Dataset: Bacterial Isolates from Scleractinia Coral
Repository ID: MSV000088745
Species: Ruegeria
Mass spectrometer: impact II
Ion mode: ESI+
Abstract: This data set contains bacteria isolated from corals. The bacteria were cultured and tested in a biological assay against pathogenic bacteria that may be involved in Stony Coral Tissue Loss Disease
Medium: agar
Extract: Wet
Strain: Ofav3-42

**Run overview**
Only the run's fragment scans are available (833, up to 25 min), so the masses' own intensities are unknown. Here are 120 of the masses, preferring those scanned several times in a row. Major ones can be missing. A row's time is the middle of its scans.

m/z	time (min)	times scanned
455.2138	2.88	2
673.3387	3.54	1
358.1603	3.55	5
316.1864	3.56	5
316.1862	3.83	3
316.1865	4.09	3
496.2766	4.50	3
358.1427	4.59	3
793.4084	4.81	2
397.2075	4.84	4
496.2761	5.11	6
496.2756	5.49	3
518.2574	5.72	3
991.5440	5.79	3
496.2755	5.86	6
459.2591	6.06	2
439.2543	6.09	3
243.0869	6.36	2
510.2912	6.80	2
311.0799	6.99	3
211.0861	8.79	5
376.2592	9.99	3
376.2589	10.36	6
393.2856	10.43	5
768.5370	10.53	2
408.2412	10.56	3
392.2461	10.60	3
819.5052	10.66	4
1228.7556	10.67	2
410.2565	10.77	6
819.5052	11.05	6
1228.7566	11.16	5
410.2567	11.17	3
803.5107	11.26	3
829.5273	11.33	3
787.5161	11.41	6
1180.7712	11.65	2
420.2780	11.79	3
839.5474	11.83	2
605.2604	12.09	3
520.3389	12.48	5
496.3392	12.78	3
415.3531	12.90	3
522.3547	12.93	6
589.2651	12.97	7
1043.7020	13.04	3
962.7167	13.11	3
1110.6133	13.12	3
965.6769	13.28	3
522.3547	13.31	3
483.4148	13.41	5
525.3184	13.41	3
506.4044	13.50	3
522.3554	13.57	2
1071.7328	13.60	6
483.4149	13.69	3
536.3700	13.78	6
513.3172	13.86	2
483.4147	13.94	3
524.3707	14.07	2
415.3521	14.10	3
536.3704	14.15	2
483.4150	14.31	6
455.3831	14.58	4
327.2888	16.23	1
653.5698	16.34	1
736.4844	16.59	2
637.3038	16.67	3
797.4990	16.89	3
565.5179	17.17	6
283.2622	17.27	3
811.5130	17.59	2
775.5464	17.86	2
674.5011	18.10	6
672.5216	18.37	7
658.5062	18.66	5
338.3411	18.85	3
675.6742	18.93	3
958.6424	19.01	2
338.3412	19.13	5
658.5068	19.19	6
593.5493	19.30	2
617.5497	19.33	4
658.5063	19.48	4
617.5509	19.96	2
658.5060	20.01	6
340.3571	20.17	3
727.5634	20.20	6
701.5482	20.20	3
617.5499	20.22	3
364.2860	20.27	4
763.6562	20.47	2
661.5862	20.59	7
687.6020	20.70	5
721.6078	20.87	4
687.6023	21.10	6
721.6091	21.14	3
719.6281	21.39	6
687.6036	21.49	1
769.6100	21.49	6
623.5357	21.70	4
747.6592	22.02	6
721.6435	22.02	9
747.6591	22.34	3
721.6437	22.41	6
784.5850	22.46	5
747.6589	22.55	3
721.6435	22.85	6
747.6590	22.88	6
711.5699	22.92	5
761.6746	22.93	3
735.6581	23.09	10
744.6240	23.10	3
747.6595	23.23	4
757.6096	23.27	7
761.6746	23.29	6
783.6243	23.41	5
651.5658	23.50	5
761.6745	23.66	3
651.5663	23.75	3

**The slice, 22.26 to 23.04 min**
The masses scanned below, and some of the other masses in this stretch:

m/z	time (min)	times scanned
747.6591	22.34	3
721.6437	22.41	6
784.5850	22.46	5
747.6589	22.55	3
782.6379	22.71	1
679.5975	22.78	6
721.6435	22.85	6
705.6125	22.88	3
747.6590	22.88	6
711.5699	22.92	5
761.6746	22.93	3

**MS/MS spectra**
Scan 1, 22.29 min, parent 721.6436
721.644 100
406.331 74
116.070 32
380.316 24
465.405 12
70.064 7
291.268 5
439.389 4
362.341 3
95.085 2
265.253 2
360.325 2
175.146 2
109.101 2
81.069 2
Ion C44H85N2O5+, likely [M+H]+ of C44H84N2O5; structure open. Likely class: Carboxylic acids and derivatives. A better scan would help confirm this.
Structure candidates for C44H84N2O5 [M+H]+, most likely first: 19% CCCCCCCCCC=CCCCCCCCC(=O)OC(CCCCCCCCCCC)CCCCCCCC(=O)NC(CCCN)C(=O)O; 8% CCCCCCCCCCC=CCCCC(CCCCCCCC(=O)NC(CCCN)C(=O)O)OC(=O)CCCCCCCCCCCCCC; 7% CCCCCCCCC=CCCCC(CCCCCCCC(=O)NC(CCCN)C(=O)O)OC(=O)CCCCCCCCCCCCCCCC; 6% CCCCCCCCCCC=CCCCCCC(CCCCCCCC(=O)NC(CCCN)C(=O)O)OC(=O)CCCCCCCCCCCC; 5% CCCCCCCCCC=CCCCCCCCCCC(=O)OC(CCCCCCCCC)CCCCCCCC(=O)NC(CCCN)C(=O)O; 55% not listed
Assigned peaks: 70.064 = C4H8N+; 116.070 = C5H10NO2+; 291.268 = C20H35O+; 362.341 = C24H44NO+; 380.316 = C23H42NO3+; 406.331 = C25H44NO3+; 439.389 = C26H51N2O3+; 465.405 = C28H53N2O3+; 721.644 = C44H85N2O5+ (precursor)

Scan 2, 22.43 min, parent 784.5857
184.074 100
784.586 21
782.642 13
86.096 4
Ion C44H83NO8P+, likely [M+H]+ of C44H82NO8P; structure open.
Assigned peaks: 184.074 = C5H15NO4P+; 784.586 = C44H83NO8P+ (precursor)

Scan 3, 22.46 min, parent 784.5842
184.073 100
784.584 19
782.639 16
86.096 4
Ion C44H83NO8P+, likely [M+H]+ of C44H82NO8P; structure open. Likely class: Glycerophospholipids.
Assigned peaks: 86.096 = C5H12N+; 184.073 = C5H15NO4P+; 784.584 = C44H83NO8P+ (precursor)

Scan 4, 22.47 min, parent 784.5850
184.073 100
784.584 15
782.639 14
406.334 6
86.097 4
Ion C44H83NO8P+, likely [M+H]+ of C44H82NO8P; structure open. Likely class: Glycerophospholipids.
Assigned peaks: 184.073 = C5H15NO4P+; 784.584 = C44H83NO8P+ (precursor)

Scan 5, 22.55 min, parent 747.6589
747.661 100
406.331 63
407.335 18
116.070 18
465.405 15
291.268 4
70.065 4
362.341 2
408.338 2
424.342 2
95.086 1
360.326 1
Low-mass fragments fit 116.070 C5H10NO2+, 70.065 C4H8N+.

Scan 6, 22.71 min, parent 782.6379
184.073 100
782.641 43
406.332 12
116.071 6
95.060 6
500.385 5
Low-mass fragments fit 116.071 C5H10NO2+, 95.060 C5H7N2+.

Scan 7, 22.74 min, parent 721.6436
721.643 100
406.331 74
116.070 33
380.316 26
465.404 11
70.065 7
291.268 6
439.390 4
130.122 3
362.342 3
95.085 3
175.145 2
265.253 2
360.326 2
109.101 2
Ion C44H85N2O5+, likely [M+H]+ of C44H84N2O5; structure open. Likely class: Carboxylic acids and derivatives. A better scan would help confirm this.
Structure candidates for C44H84N2O5 [M+H]+, most likely first: 19% CCCCCCCCCC=CCCCCCCCC(=O)OC(CCCCCCCCCCC)CCCCCCCC(=O)NC(CCCN)C(=O)O; 8% CCCCCCCCCCC=CCCCC(CCCCCCCC(=O)NC(CCCN)C(=O)O)OC(=O)CCCCCCCCCCCCCC; 7% CCCCCCCCC=CCCCC(CCCCCCCC(=O)NC(CCCN)C(=O)O)OC(=O)CCCCCCCCCCCCCCCC; 6% CCCCCCCCCCC=CCCCCCC(CCCCCCCC(=O)NC(CCCN)C(=O)O)OC(=O)CCCCCCCCCCCC; 5% CCCCCCCCCC=CCCCCCCCCCC(=O)OC(CCCCCCCCC)CCCCCCCC(=O)NC(CCCN)C(=O)O; 55% not listed
Assigned peaks: 70.065 = C4H8N+; 116.070 = C5H10NO2+; 130.122 = C7H16NO+; 291.268 = C20H35O+; 380.316 = C23H42NO3+; 406.331 = C25H44NO3+; 439.390 = C26H51N2O3+; 465.404 = C28H53N2O3+; 721.643 = C44H85N2O5+ (precursor)

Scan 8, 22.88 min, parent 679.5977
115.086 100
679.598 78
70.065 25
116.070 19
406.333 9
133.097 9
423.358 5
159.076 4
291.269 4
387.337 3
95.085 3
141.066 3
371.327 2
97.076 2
Ion C41H79N2O5+, likely [M+H]+ of C41H78N2O5; structure open. Likely class: Carboxylic acids and derivatives.
Assigned peaks: 70.065 = C4H8N+; 115.086 = C5H11N2O+; 116.070 = C5H10NO2+; 133.097 = C5H13N2O2+; 159.076 = C6H11N2O3+; 406.333 = C25H44NO3+; 423.358 = C25H47N2O3+; 679.598 = C41H79N2O5+ (precursor)

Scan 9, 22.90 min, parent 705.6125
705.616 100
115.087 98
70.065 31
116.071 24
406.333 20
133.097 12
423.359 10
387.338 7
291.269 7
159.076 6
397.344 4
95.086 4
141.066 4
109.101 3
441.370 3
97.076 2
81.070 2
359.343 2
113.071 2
Ion C43H81N2O5+, likely [M+H]+ of C43H80N2O5; structure open.
Structure candidates for C43H80N2O5 [M+H]+, most likely first: 17% CCCCCCCCC=CCCCCCCCC(=O)OC(C=CCCCCCCCC)CCCCCCCCC(=O)NC(CCCN)C(=O)O; 8% CCCCCCCCC=CCCCCCCCC(=O)OC(CCCCCCCC=CCCCCCCCC)CC(=O)NC(CCCN)C(=O)O (in silico); 4% CCCCCCC=CCC=CCCCCCCCCCC(=O)OC(CCCCCCCC)CCCCCCCC(=O)NC(CCCN)C(=O)O; 71% not listed
Assigned peaks: 70.065 = C4H8N+; 115.087 = C5H11N2O+; 116.071 = C5H10NO2+; 133.097 = C5H13N2O2+; 159.076 = C6H11N2O3+; 291.269 = C20H35O+; 387.338 = C25H43N2O+; 397.344 = C23H45N2O3+; 406.333 = C25H44NO3+; 423.359 = C25H47N2O3+; 705.616 = C43H81N2O5+ (precursor)

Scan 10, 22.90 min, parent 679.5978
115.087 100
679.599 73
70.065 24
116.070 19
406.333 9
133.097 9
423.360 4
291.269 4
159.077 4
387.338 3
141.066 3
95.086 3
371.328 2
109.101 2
Ion C41H79N2O5+, likely [M+H]+ of C41H78N2O5; structure open. Likely class: Carboxylic acids and derivatives.
Assigned peaks: 70.065 = C4H8N+; 115.087 = C5H11N2O+; 116.070 = C5H10NO2+; 133.097 = C5H13N2O2+; 406.333 = C25H44NO3+; 423.360 = C25H47N2O3+; 679.599 = C41H79N2O5+ (precursor)

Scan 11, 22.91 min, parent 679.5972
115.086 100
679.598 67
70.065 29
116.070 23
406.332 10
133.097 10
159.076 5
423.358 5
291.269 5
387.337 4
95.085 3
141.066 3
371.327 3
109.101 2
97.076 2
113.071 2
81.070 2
Ion C41H79N2O5+, likely [M+H]+ of C41H78N2O5; structure open. Likely class: Carboxylic acids and derivatives.
Assigned peaks: 70.065 = C4H8N+; 115.086 = C5H11N2O+; 116.070 = C5H10NO2+; 133.097 = C5H13N2O2+; 159.076 = C6H11N2O3+; 291.269 = C20H35O+; 406.332 = C25H44NO3+; 423.358 = C25H47N2O3+; 679.598 = C41H79N2O5+ (precursor)

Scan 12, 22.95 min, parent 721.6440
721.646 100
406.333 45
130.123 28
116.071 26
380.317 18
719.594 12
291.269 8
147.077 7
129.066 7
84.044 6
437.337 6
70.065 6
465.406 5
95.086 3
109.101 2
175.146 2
Ion C44H85N2O5+, likely [M+H]+ of C44H84N2O5; structure open. A better scan would help confirm this.
Structure candidates for C44H84N2O5 [M+H]+, most likely first: 19% CCCCCCCCCC=CCCCCCCCC(=O)OC(CCCCCCCCCCC)CCCCCCCC(=O)NC(CCCN)C(=O)O; 8% CCCCCCCCCCC=CCCCC(CCCCCCCC(=O)NC(CCCN)C(=O)O)OC(=O)CCCCCCCCCCCCCC; 7% CCCCCCCCC=CCCCC(CCCCCCCC(=O)NC(CCCN)C(=O)O)OC(=O)CCCCCCCCCCCCCCCC; 6% CCCCCCCCCCC=CCCCCCC(CCCCCCCC(=O)NC(CCCN)C(=O)O)OC(=O)CCCCCCCCCCCC; 5% CCCCCCCCCC=CCCCCCCCCCC(=O)OC(CCCCCCCCC)CCCCCCCC(=O)NC(CCCN)C(=O)O; 55% not listed
Assigned peaks: 70.065 = C4H8N+; 84.044 = C4H6NO+; 95.086 = C7H11+; 109.101 = C8H13+; 116.071 = C5H10NO2+; 129.066 = C5H9N2O2+; 130.123 = C7H16NO+; 147.077 = C5H11N2O3+; 291.269 = C20H35O+; 380.317 = C23H42NO3+; 406.333 = C25H44NO3+; 437.337 = C25H45N2O4+; 465.406 = C28H53N2O3+; 721.646 = C44H85N2O5+ (precursor)

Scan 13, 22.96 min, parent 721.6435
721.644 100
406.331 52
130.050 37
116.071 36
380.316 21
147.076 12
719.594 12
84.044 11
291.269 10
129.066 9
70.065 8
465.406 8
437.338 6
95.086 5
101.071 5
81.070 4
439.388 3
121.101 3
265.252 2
Ion C44H85N2O5+, likely [M+H]+ of C44H84N2O5; structure open. Likely class: Carboxylic acids and derivatives. A better scan would help confirm this.
Structure candidates for C44H84N2O5 [M+H]+, most likely first: 19% CCCCCCCCCC=CCCCCCCCC(=O)OC(CCCCCCCCCCC)CCCCCCCC(=O)NC(CCCN)C(=O)O; 8% CCCCCCCCCCC=CCCCC(CCCCCCCC(=O)NC(CCCN)C(=O)O)OC(=O)CCCCCCCCCCCCCC; 7% CCCCCCCCC=CCCCC(CCCCCCCC(=O)NC(CCCN)C(=O)O)OC(=O)CCCCCCCCCCCCCCCC; 6% CCCCCCCCCCC=CCCCCCC(CCCCCCCC(=O)NC(CCCN)C(=O)O)OC(=O)CCCCCCCCCCCC; 5% CCCCCCCCCC=CCCCCCCCCCC(=O)OC(CCCCCCCCC)CCCCCCCC(=O)NC(CCCN)C(=O)O; 55% not listed
Assigned peaks: 70.065 = C4H8N+; 81.070 = C6H9+; 84.044 = C4H6NO+; 95.086 = C7H11+; 101.071 = C4H9N2O+; 116.071 = C5H10NO2+; 121.101 = C9H13+; 129.066 = C5H9N2O2+; 130.050 = C5H8NO3+; 147.076 = C5H11N2O3+; 265.252 = C18H33O+; 291.269 = C20H35O+; 380.316 = C23H42NO3+; 406.331 = C25H44NO3+; 437.338 = C25H45N2O4+; 439.388 = C26H51N2O3+; 465.406 = C28H53N2O3+; 721.644 = C44H85N2O5+ (precursor)

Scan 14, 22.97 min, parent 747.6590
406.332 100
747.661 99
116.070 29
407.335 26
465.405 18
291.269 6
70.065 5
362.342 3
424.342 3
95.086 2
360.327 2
Low-mass fragments fit 116.070 C5H10NO2+, 70.065 C4H8N+.

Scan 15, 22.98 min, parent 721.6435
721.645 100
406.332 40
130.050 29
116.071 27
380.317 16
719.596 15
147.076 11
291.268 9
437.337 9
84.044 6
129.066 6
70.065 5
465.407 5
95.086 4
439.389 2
Ion C44H85N2O5+, likely [M+H]+ of C44H84N2O5; structure open. Likely class: Carboxylic acids and derivatives. A better scan would help confirm this.
Structure candidates for C44H84N2O5 [M+H]+, most likely first: 19% CCCCCCCCCC=CCCCCCCCC(=O)OC(CCCCCCCCCCC)CCCCCCCC(=O)NC(CCCN)C(=O)O; 8% CCCCCCCCCCC=CCCCC(CCCCCCCC(=O)NC(CCCN)C(=O)O)OC(=O)CCCCCCCCCCCCCC; 7% CCCCCCCCC=CCCCC(CCCCCCCC(=O)NC(CCCN)C(=O)O)OC(=O)CCCCCCCCCCCCCCCC; 6% CCCCCCCCCCC=CCCCCCC(CCCCCCCC(=O)NC(CCCN)C(=O)O)OC(=O)CCCCCCCCCCCC; 5% CCCCCCCCCC=CCCCCCCCCCC(=O)OC(CCCCCCCCC)CCCCCCCC(=O)NC(CCCN)C(=O)O; 55% not listed
Assigned peaks: 70.065 = C4H8N+; 84.044 = C4H6NO+; 95.086 = C7H11+; 116.071 = C5H10NO2+; 129.066 = C5H9N2O2+; 130.050 = C5H8NO3+; 147.076 = C5H11N2O3+; 291.268 = C20H35O+; 380.317 = C23H42NO3+; 406.332 = C25H44NO3+; 437.337 = C25H45N2O4+; 439.389 = C26H51N2O3+; 465.407 = C28H53N2O3+; 721.645 = C44H85N2O5+ (precursor)

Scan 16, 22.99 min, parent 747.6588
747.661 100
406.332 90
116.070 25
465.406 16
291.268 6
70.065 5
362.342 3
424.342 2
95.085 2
Low-mass fragments fit 116.070 C5H10NO2+, 70.065 C4H8N+. Formula candidates: C46H87N2O5+ 0.12.

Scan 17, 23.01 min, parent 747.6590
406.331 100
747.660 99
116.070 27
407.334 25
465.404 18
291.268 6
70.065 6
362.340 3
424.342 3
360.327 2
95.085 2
Low-mass fragments fit 116.070 C5H10NO2+, 70.065 C4H8N+.

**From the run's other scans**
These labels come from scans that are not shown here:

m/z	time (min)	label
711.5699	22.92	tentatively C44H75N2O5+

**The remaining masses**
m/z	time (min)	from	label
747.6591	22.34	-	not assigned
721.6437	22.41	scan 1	probably C44H84N2O5 [M+H]+
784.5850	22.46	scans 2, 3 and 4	probably C44H82NO8P [M+H]+
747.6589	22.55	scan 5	not assigned
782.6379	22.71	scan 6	not assigned
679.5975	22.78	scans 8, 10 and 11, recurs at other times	probably C41H78N2O5 [M+H]+ (perhaps background, or a peak's tail)
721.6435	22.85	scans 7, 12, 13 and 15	probably C44H84N2O5 [M+H]+
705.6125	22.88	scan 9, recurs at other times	probably C43H80N2O5 [M+H]+ (perhaps background, or a peak's tail)
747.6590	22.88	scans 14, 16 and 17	not assigned
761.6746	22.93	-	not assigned